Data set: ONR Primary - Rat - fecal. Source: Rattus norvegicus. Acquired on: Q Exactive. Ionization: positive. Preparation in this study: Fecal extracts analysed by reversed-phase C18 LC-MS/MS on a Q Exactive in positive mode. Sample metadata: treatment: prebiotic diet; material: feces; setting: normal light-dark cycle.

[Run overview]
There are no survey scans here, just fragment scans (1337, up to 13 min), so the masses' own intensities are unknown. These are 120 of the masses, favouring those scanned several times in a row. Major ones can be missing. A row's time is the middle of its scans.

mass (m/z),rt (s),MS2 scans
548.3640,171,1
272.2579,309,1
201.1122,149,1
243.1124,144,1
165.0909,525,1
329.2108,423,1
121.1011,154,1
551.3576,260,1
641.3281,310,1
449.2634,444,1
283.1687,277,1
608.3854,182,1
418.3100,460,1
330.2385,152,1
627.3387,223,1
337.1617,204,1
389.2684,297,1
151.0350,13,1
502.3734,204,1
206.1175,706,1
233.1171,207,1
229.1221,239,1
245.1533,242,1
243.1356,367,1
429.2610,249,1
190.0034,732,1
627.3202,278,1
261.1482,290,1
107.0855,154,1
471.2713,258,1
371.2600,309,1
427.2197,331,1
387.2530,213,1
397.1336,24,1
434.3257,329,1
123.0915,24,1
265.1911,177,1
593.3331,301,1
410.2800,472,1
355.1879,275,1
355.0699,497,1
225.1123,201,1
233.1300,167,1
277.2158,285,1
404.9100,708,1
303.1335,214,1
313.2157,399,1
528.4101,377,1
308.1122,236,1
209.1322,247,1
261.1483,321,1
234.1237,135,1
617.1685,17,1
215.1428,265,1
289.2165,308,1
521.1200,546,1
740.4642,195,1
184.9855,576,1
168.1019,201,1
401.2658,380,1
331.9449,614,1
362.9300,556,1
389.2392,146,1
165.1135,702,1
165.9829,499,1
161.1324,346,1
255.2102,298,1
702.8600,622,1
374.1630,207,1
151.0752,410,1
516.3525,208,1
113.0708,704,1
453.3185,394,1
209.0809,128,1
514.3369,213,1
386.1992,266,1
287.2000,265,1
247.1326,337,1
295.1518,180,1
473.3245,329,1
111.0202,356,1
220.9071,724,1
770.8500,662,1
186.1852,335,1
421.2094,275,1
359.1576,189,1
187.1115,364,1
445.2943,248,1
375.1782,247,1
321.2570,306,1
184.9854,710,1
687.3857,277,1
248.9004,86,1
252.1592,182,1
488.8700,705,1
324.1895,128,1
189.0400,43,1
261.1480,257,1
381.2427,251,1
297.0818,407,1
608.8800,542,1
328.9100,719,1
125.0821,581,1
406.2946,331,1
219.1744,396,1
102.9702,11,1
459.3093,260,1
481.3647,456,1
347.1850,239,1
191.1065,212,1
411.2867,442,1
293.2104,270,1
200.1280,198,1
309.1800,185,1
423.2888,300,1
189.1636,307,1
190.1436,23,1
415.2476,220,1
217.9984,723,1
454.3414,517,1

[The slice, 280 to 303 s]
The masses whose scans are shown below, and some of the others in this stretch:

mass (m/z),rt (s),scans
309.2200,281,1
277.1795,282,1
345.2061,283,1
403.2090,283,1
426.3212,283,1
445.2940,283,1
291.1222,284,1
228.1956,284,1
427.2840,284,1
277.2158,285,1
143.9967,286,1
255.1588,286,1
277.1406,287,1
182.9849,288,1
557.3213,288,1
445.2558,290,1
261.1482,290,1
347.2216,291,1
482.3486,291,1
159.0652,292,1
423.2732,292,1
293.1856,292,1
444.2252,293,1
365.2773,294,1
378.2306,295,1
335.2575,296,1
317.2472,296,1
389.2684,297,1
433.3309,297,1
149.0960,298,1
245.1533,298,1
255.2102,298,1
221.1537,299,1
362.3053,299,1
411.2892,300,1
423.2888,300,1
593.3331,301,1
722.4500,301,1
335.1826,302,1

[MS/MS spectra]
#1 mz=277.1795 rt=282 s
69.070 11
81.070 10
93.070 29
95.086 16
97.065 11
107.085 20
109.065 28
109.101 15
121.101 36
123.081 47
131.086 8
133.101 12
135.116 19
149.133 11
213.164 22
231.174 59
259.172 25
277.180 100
Composition C17H25O3+; not identified further.
Peak assignments:
69.070 = C5H9+
81.070 = C6H9+
93.070 = C7H9+
95.086 = C7H11+
97.065 = C6H9O+
107.085 = C8H11+
109.065 = C7H9O+
109.101 = C8H13+
121.101 = C9H13+
123.081 = C8H11O+
131.086 = C10H11+
133.101 = C10H13+
135.116 = C10H15+
149.133 = C11H17+
213.164 = C16H21+ (loss of CH2O2 + H2O)
231.174 = C16H23O+ (loss of CH2O2)
277.180 = C17H25O3+ precursor
Possible structures for C17H24O3 [M+H]+ (probability):
0.44 13-Keto-8(14)-Podocarpen-18-oic acid, CC1(C(=O)O)CCCC2(C)C3CCC(=O)C=C3CCC12
0.56 none of these

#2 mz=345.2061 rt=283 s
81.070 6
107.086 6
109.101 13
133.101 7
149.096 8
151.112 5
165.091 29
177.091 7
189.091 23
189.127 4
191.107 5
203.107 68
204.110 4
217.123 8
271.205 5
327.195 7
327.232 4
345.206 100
Composition C21H29O4+; not identified further.
Peak assignments:
81.070 = C6H9+
107.086 = C8H11+
109.101 = C8H13+
133.101 = C10H13+
149.096 = C10H13O+
151.112 = C10H15O+
165.091 = C10H13O2+
177.091 = C11H13O2+
189.091 = C12H13O2+
189.127 = C13H17O+
191.107 = C12H15O2+
203.107 = C13H15O2+
217.123 = C14H17O2+
271.205 = C19H27O+ (loss of C2H2O3)
327.195 = C21H27O3+ (loss of H2O)
345.206 = C21H29O4+ precursor

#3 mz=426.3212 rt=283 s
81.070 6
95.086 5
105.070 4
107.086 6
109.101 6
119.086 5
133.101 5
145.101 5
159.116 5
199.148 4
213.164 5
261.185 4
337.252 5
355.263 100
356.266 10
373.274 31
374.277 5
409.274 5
[M+NH4]+, C24H40O5, C(CC(=O)O)C(C)C1CCC2C3C(O)CC4CC(O)CCC4(C)C3CC(O)C12C, cholic acid [level 2] Stereochemistry is not determined. Belongs to Steroids and steroid derivatives.
Peak assignments:
81.070 = C6H9+
95.086 = C7H11+
105.070 = C8H9+
107.086 = C8H11+
109.101 = C8H13+
119.086 = C9H11+
133.101 = C10H13+
145.101 = C11H13+
159.116 = C12H15+
199.148 = C15H19+
213.164 = C16H21+
337.252 = C24H33O+
355.263 = C24H35O2+
373.274 = C24H37O3+ (loss of 2 H2O + NH3)

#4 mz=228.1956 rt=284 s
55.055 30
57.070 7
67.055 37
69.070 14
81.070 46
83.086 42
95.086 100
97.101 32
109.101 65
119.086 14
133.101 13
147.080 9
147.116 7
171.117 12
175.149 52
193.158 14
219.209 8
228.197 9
Composition C13H26NO2+; not identified further.
Peak assignments:
55.055 = C4H7+
57.070 = C4H9+
67.055 = C5H7+
69.070 = C5H9+
81.070 = C6H9+
83.086 = C6H11+
95.086 = C7H11+
97.101 = C7H13+
109.101 = C8H13+
119.086 = C9H11+
133.101 = C10H13+
147.116 = C11H15+
175.149 = C13H19+ (loss of 2 H2O + NH3)
193.158 = C13H21O+ (loss of H2O + NH3)
228.197 = C13H26NO2+ precursor

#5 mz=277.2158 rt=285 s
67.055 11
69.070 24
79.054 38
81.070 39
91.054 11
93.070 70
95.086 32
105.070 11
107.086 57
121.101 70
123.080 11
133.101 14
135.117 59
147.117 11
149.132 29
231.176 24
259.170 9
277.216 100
Composition C18H29O2+; not identified further. Class: Fatty Acyls.
Peak assignments:
67.055 = C5H7+
69.070 = C5H9+
79.054 = C6H7+
81.070 = C6H9+
91.054 = C7H7+
93.070 = C7H9+
95.086 = C7H11+
105.070 = C8H9+
107.086 = C8H11+
121.101 = C9H13+
123.080 = C8H11O+
133.101 = C10H13+
135.117 = C10H15+
147.117 = C11H15+
149.132 = C11H17+
277.216 = C18H29O2+ precursor

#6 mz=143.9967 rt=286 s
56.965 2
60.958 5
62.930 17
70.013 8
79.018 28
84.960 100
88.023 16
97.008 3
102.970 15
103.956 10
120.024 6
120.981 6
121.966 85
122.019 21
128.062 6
Reads as inorganic or metal-containing ion. A better scan would help confirm this.

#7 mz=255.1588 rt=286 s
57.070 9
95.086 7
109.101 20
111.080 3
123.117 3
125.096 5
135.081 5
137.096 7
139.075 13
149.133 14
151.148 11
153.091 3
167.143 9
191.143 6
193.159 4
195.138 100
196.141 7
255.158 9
Ion C14H23O4+, likely [M+H]+ of C14H22O4; structure open.
Peak assignments:
57.070 = C4H9+
95.086 = C7H11+
109.101 = C8H13+
125.096 = C8H13O+
135.081 = C9H11O+
137.096 = C9H13O+
139.075 = C8H11O2+
149.133 = C11H17+
151.148 = C11H19+
167.143 = C11H19O+ (loss of C3H4O3)
191.143 = C13H19O+ (loss of CH2O2 + H2O)
193.159 = C13H21O+ (loss of CH2O3)
195.138 = C12H19O2+ (loss of C2H4O2)
255.158 = C14H23O4+ precursor

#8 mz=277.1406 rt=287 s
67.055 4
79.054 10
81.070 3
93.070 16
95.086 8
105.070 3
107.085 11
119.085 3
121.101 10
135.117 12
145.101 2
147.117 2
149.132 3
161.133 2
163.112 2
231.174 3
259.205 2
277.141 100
Comes out with scan 7, and the two masses fit one molecule, C14H22O4, as [M+H]+ there and [M+Na]+ here. That would make the ion C14H22NaO4+.
Peak assignments:
67.055 = C5H7+
79.054 = C6H7+
81.070 = C6H9+
93.070 = C7H9+
95.086 = C7H11+
105.070 = C8H9+
107.085 = C8H11+
119.085 = C9H11+
121.101 = C9H13+
135.117 = C10H15+
145.101 = C11H13+
147.117 = C11H15+
149.132 = C11H17+
161.133 = C12H17+
163.112 = C11H15O+
277.141 = C14H22NaO4+ precursor

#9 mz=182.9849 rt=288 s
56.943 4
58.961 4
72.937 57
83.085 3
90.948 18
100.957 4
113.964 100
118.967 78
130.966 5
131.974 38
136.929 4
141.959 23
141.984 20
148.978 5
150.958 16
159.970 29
Reads as inorganic or metal-containing ion.

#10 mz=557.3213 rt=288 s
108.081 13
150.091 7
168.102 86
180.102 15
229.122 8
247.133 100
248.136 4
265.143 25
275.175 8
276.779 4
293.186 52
Tentative formulas, best first: C31H45N2O7+, score 0.47. Small ions: 150.091 C9H12NO+, 108.081 C7H10N+.

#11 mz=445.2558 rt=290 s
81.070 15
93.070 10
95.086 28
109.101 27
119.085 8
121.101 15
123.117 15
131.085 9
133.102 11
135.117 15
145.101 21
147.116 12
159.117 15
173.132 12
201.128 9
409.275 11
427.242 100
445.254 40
Ion C24H38NaO6+, likely [M+Na]+ of C24H38O6; structure open.
Peak assignments:
81.070 = C6H9+
93.070 = C7H9+
95.086 = C7H11+
109.101 = C8H13+
119.085 = C9H11+
121.101 = C9H13+
123.117 = C9H15+
131.085 = C10H11+
133.102 = C10H13+
135.117 = C10H15+
145.101 = C11H13+
147.116 = C11H15+
159.117 = C12H15+
173.132 = C13H17+
201.128 = C14H17O+
445.254 = C24H38NaO6+ precursor

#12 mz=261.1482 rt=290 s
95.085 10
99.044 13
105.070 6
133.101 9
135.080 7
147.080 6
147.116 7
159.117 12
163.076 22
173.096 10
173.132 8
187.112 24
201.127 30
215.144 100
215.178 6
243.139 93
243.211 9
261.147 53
Composition C16H21O3+; not identified further.
Peak assignments:
95.085 = C7H11+
99.044 = C5H7O2+
105.070 = C8H9+
133.101 = C10H13+
135.080 = C9H11O+
147.080 = C10H11O+
159.117 = C12H15+
163.076 = C10H11O2+ (loss of C6H10O)
173.096 = C12H13O+ (loss of C4H8O2)
173.132 = C13H17+ (loss of C3H4O3)
187.112 = C13H15O+ (loss of C3H6O2)
201.127 = C14H17O+ (loss of C2H4O2)
215.144 = C15H19O+ (loss of CH2O2)
243.139 = C16H19O2+ (loss of H2O)
261.147 = C16H21O3+ precursor
Possible structures (probability):
0.11 CC(C=Cc1c(C)cc(O)c(C)c1C)=CCC(=O)O as [M+H]+
0.03 C=C1C=C(CCC(C)(O)CCC(=O)O)C(=O)C(C)=C1C as [M+H-H2O]+
0.86 none of these

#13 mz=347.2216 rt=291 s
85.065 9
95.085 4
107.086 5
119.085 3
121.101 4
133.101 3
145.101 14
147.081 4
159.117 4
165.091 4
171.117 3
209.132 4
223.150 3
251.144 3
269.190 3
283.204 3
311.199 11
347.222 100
Ion C21H31O4+, likely [M+H]+ of C21H30O4; structure open. Class: Steroids and steroid derivatives.
Peak assignments:
85.065 = C5H9O+
95.085 = C7H11+
107.086 = C8H11+
119.085 = C9H11+
121.101 = C9H13+
133.101 = C10H13+
145.101 = C11H13+
147.081 = C10H11O+
159.117 = C12H15+
165.091 = C10H13O2+
171.117 = C13H15+
251.144 = C18H19O+
269.190 = C19H25O+ (loss of C2H6O3)
311.199 = C21H27O2+ (loss of 2 H2O)
347.222 = C21H31O4+ precursor
Possible structures for C21H30O4 [M+H]+ (probability):
0.17 CC(=O)C1CCC2C3=CC(=O)C4CC(O)CCC4(C)C3C(O)CC12C
0.09 CC(=O)C1CCC2C3C(=O)C=C4CC(O)CCC4(C)C3C(O)CC12C
0.06 CC(=O)C1CCC2C3=CC(=O)C4CC(O)C(O)CC4(C)C3CCC12C
0.03 CC(=O)C1CCC2C3CCC45OC4C(=O)CC(O)C5(C)C3CCC12C
0.65 none of these

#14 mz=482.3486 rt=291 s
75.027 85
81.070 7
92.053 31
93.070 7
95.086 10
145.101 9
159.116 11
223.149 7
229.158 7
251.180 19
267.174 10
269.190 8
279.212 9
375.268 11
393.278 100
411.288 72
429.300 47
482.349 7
Small ions: 159.116 C12H15+, 145.101 C11H13+, 95.086 C7H11+, 93.070 C7H9+, 81.070 C6H9+.

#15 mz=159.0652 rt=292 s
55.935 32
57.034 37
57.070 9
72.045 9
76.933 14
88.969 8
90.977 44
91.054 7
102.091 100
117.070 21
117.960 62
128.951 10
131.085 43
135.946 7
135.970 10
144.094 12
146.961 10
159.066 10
Tentative composition C7H11O4+. The call may need more than this one scan.

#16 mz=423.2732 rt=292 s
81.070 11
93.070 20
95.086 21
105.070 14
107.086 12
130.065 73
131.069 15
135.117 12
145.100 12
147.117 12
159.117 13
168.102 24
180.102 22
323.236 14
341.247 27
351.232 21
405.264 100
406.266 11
Comes out with scan 11, and the two masses fit one molecule, C24H38O6, as [M+Na]+ there and [M+H]+ here. That would make the ion C24H39O6+.
Peak assignments:
81.070 = C6H9+
93.070 = C7H9+
95.086 = C7H11+
105.070 = C8H9+
107.086 = C8H11+
135.117 = C10H15+
145.100 = C11H13+
147.117 = C11H15+
159.117 = C12H15+
323.236 = C23H31O+
341.247 = C23H33O2+
351.232 = C24H31O2+
405.264 = C24H37O5+ (loss of H2O)

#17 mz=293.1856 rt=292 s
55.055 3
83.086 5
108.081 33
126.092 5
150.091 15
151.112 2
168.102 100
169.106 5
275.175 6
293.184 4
Composition C16H25N2O3+; not identified further.
Peak assignments:
83.086 = C6H11+
108.081 = C7H10N+
126.092 = C7H12NO+
150.091 = C9H12NO+
168.102 = C9H14NO2+
275.175 = C16H23N2O2+ (loss of H2O)
293.184 = C16H25N2O3+ precursor

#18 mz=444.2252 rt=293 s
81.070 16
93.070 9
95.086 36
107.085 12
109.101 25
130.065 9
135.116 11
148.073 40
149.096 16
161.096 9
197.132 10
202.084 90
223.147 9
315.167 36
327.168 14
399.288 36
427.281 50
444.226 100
Tentative composition C25H31N3NaO3+. A better scan would help confirm this.
Peak assignments:
81.070 = C6H9+
93.070 = C7H9+
95.086 = C7H11+
107.085 = C8H11+
109.101 = C8H13+
130.065 = C9H8N+
135.116 = C10H15+
148.073 = C7H11NNaO+
149.096 = C10H13O+
161.096 = C11H13O+
197.132 = C15H17+
202.084 = C10H13NNaO2+
223.147 = C17H19+
315.167 = C16H24N2NaO3+
327.168 = C17H24N2NaO3+
444.226 = C25H31N3NaO3+ precursor

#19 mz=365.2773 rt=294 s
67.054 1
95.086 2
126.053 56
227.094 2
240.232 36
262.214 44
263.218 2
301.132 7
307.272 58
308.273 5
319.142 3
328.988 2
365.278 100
Lauramidopropyl betaine, CCCCCCCCCCCC(=O)NCCC[N+](C)(C)CC(=O)[O-] or a close isomer (C19H38N2O3, [M+Na]+). Class: Carboxylic acids and derivatives.
Peak assignments:
126.053 = C4H9NNaO2+
240.232 = C15H30NO+
262.214 = C15H29NNaO+
307.272 = C17H36N2NaO+ (loss of C2H2O2)
365.278 = C19H38N2NaO3+ precursor

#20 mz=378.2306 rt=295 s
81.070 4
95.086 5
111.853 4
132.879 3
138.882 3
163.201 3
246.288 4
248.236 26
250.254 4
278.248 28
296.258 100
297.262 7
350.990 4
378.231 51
Tentative formulas, best first: C18H36NO5S+, score 0.55. The first would be C18H35NO5S as [M+H]+. Assuming C18H36NO5S+: assigned product ions: 296.258 C18H34NO2+, 278.248 C18H32NO+, 250.254 C17H32N+, 248.236 C17H30N+, 95.086 C7H11+, 81.070 C6H9+.

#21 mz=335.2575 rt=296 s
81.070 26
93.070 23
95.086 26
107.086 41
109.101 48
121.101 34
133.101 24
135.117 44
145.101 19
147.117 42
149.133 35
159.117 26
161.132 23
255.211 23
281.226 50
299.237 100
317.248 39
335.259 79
Formula C21H34O3, ion [M+H]+. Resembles 11-Keto-pregnanediol (OC(C)C1CCC2C3CCC4CC(O)CCC4(C)C3C(=O)CC12C) but not peak for peak; possibly an isomer. Compound class: Lipids and lipid-like molecules / Steroids and steroid derivatives.
Peak assignments:
95.086 = C7H11+
107.086 = C8H11+
109.101 = C8H13+
121.101 = C9H13+
133.101 = C10H13+
135.117 = C10H15+
145.101 = C11H13+
147.117 = C11H15+
149.133 = C11H17+
159.117 = C12H15+
161.132 = C12H17+
255.211 = C19H27+
281.226 = C21H29+ (loss of 3 H2O)
299.237 = C21H31O+ (loss of 2 H2O)
317.248 = C21H33O2+ (loss of H2O)
335.259 = C21H35O3+ precursor

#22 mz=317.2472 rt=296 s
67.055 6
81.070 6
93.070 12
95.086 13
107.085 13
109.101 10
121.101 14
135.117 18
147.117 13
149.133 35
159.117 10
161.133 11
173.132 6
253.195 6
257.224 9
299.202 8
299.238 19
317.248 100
Appears at about the same time as scan 21, and the two masses fit one molecule, C21H34O3, as [M+H]+ there and [M+H-H2O]+ here. The ion is then C21H33O2+.
Peak assignments:
67.055 = C5H7+
81.070 = C6H9+
93.070 = C7H9+
95.086 = C7H11+
107.085 = C8H11+
109.101 = C8H13+
121.101 = C9H13+
135.117 = C10H15+
147.117 = C11H15+
149.133 = C11H17+
159.117 = C12H15+
161.133 = C12H17+
173.132 = C13H17+
253.195 = C19H25+
299.238 = C21H31O+ (loss of H2O)
317.248 = C21H33O2+ precursor

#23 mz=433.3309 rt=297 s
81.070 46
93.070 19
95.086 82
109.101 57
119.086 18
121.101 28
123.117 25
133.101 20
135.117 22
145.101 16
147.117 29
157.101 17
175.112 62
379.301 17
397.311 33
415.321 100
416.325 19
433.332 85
Composition C27H45O4+; not identified further. Class: Steroids and steroid derivatives.
Peak assignments:
81.070 = C6H9+
93.070 = C7H9+
95.086 = C7H11+
109.101 = C8H13+
119.086 = C9H11+
121.101 = C9H13+
123.117 = C9H15+
133.101 = C10H13+
135.117 = C10H15+
145.101 = C11H13+
147.117 = C11H15+
157.101 = C12H13+
175.112 = C12H15O+
379.301 = C27H39O+ (loss of 3 H2O)
397.311 = C27H41O2+ (loss of 2 H2O)
415.321 = C27H43O3+ (loss of H2O)
433.332 = C27H45O4+ precursor

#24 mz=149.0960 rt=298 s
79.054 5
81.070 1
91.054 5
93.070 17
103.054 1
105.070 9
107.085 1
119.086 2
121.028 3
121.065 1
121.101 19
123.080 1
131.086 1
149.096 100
Composition C10H13O+; not identified further.
Peak assignments:
79.054 = C6H7+ (loss of C4H6O)
81.070 = C6H9+ (loss of C4H4O)
91.054 = C7H7+ (loss of C3H6O)
93.070 = C7H9+ (loss of C3H4O)
105.070 = C8H9+ (loss of C2H4O)
107.085 = C8H11+ (loss of C2H2O)
119.086 = C9H11+ (loss of CH2O)
121.101 = C9H13+ (loss of CO)
123.080 = C8H11O+ (loss of C2H2)
149.096 = C10H13O+ precursor

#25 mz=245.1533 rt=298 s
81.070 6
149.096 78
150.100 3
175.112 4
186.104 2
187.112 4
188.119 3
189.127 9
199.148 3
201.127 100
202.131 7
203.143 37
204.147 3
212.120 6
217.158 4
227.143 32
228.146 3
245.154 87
Composition C16H21O2+; not identified further. Class: Benzopyrans.
Peak assignments:
81.070 = C6H9+
149.096 = C10H13O+ (loss of C6H8O)
189.127 = C13H17O+ (loss of C3H4O)
201.127 = C14H17O+ (loss of C2H4O)
203.143 = C14H19O+ (loss of C2H2O)
227.143 = C16H19O+ (loss of H2O)
245.154 = C16H21O2+ precursor

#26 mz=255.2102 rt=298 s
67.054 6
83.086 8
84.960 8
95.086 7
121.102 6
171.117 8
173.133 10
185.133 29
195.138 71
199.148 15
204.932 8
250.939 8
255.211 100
Tentative composition C19H27+.

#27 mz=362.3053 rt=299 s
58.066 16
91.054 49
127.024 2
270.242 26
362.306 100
[M]+ of C23H40NO2; probably C[N+](C)(CCCCCCCCCCCCCC(=O)O)Cc1ccccc1 or a near isomer. Class: Benzene and substituted derivatives.
Peak assignments:
58.066 = C3H8N+
91.054 = C7H7+
270.242 = C16H32NO2+ (loss of C7H8)
362.306 = C23H40NO2+ precursor

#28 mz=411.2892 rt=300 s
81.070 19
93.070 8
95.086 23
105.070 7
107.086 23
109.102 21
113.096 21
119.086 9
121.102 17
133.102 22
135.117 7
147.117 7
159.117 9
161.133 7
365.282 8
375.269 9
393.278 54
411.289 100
Composition C27H39O3+; not identified further. Class: Steroids and steroid derivatives.
Peak assignments:
81.070 = C6H9+
93.070 = C7H9+
95.086 = C7H11+
105.070 = C8H9+
107.086 = C8H11+
109.102 = C8H13+
113.096 = C7H13O+
119.086 = C9H11+
121.102 = C9H13+
133.102 = C10H13+
135.117 = C10H15+
147.117 = C11H15+
159.117 = C12H15+
161.133 = C12H17+
375.269 = C27H35O+ (loss of 2 H2O)
393.278 = C27H37O2+ (loss of H2O)
411.289 = C27H39O3+ precursor

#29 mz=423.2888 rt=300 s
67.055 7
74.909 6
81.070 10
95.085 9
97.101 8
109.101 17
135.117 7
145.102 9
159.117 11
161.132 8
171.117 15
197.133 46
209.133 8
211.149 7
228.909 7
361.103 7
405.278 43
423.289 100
Tentative composition C28H39O3+.
Peak assignments:
67.055 = C5H7+
81.070 = C6H9+
95.085 = C7H11+
97.101 = C7H13+
109.101 = C8H13+
135.117 = C10H15+
145.102 = C11H13+
159.117 = C12H15+
161.132 = C12H17+
171.117 = C13H15+
197.133 = C15H17+
209.133 = C16H17+
211.149 = C16H19+
405.278 = C28H37O2+ (loss of H2O)
423.289 = C28H39O3+ precursor

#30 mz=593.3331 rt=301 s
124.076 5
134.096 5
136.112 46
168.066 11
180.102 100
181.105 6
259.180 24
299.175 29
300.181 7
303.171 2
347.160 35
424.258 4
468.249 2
[M+H]+ of C33H44N4O6; best candidate, uncertain: Urobilinogen, CCC1=C(C)C(Cc2[nH]c(Cc3[nH]c(CC4NC(=O)C(C)=C4CC)c(C)c3CCC(=O)O)c(CCC(=O)O)c2C)NC1=O. Class: Tetrapyrroles and derivatives.
Peak assignments:
124.076 = C7H10NO+
134.096 = C9H12N+
136.112 = C9H14N+
168.066 = C8H10NO3+
180.102 = C10H14NO2+
259.180 = C16H23N2O+
299.175 = C18H23N2O2+
300.181 = C15H26NO5+
347.160 = C18H23N2O5+
424.258 = C25H34N3O3+
Possible structures for C33H44N4O6 [M+H]+ (probability):
0.61 Urobilinogen, CCC1=C(C)C(Cc2[nH]c(Cc3[nH]c(CC4NC(=O)C(C)=C4CC)c(C)c3CCC(=O)O)c(CCC(=O)O)c2C)NC1=O
0.08 CCC1=C(C)C(Cc2[nH]c(Cc3[nH]c(CC4NC(=O)C(CC)=C4C)c(C)c3CCC(=O)O)c(CCC(=O)O)c2C)NC1=O
0.31 none of these

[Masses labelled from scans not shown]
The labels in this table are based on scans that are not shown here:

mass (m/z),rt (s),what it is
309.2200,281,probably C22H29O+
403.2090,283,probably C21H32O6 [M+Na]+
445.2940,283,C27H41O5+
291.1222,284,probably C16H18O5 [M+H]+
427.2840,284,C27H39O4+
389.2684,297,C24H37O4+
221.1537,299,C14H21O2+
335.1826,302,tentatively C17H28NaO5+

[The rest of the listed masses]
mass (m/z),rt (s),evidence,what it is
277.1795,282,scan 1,C17H25O3+
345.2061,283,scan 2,C21H29O4+
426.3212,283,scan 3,"putatively cholic acid, C24H40O5 [M+NH4]+"
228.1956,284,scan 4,C13H26NO2+
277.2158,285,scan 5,C18H29O2+
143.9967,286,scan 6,probably an inorganic or metal-containing ion
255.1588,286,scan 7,probably C14H22O4 [M+H]+
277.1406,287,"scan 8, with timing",probably [M+Na]+ of the molecule that gives 255.1588 (C14H22O4)
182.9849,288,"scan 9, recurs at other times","probably an inorganic or metal-containing ion (perhaps background, or a peak's tail)"
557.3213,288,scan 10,unknown
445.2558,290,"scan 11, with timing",probably [M+Na]+ of the molecule that gives 423.2732 (C24H38O6)
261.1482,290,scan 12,C16H21O3+
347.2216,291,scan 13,probably C21H30O4 [M+H]+
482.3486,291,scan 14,unknown
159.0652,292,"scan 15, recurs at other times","tentatively C7H11O4+ (perhaps background, or a peak's tail)"
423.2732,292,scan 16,probably C24H38O6 [M+H]+
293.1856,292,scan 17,C16H25N2O3+
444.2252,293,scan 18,tentatively C25H31N3NaO3+
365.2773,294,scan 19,"Lauramidopropyl betaine or an isomer, C19H38N2O3 [M+Na]+, usually a lab contaminant"
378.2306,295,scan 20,unknown
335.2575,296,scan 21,"tentatively 11-Keto-pregnanediol or an isomer, C21H34O3 [M+H]+"
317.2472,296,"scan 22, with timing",probably [M+H-H2O]+ of the molecule that gives 335.2575 (tentatively 11-Keto-pregnanediol or an isomer)
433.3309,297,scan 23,C27H45O4+
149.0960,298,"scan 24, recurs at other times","C10H13O+ (perhaps background, or a peak's tail)"
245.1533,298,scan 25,C16H21O2+
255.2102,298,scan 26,tentatively C19H27+
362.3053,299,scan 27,"likely C[N+](C)(CCCCCCCCCCCCCC(=O)O)Cc1ccccc1 or an isomer, C23H40NO2 [M]+"
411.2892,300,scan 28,C27H39O3+
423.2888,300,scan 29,tentatively C28H39O3+
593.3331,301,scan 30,"tentatively Urobilinogen, C33H44N4O6 [M+H]+"
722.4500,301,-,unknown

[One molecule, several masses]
- At 286 s, 2 masses probably come from one molecule, C14H22O4: 255.1588 [M+H]+ and 277.1406 [M+Na]+.
- At 292 s, 2 masses probably come from one molecule, C24H38O6: 423.2732 [M+H]+ and 445.2558 [M+Na]+.
- At 296 s, 2 masses probably come from one molecule, tentatively 11-Keto-pregnanediol or an isomer (C21H34O3): 335.2575 [M+H]+ and 317.2472 [M+H-H2O]+.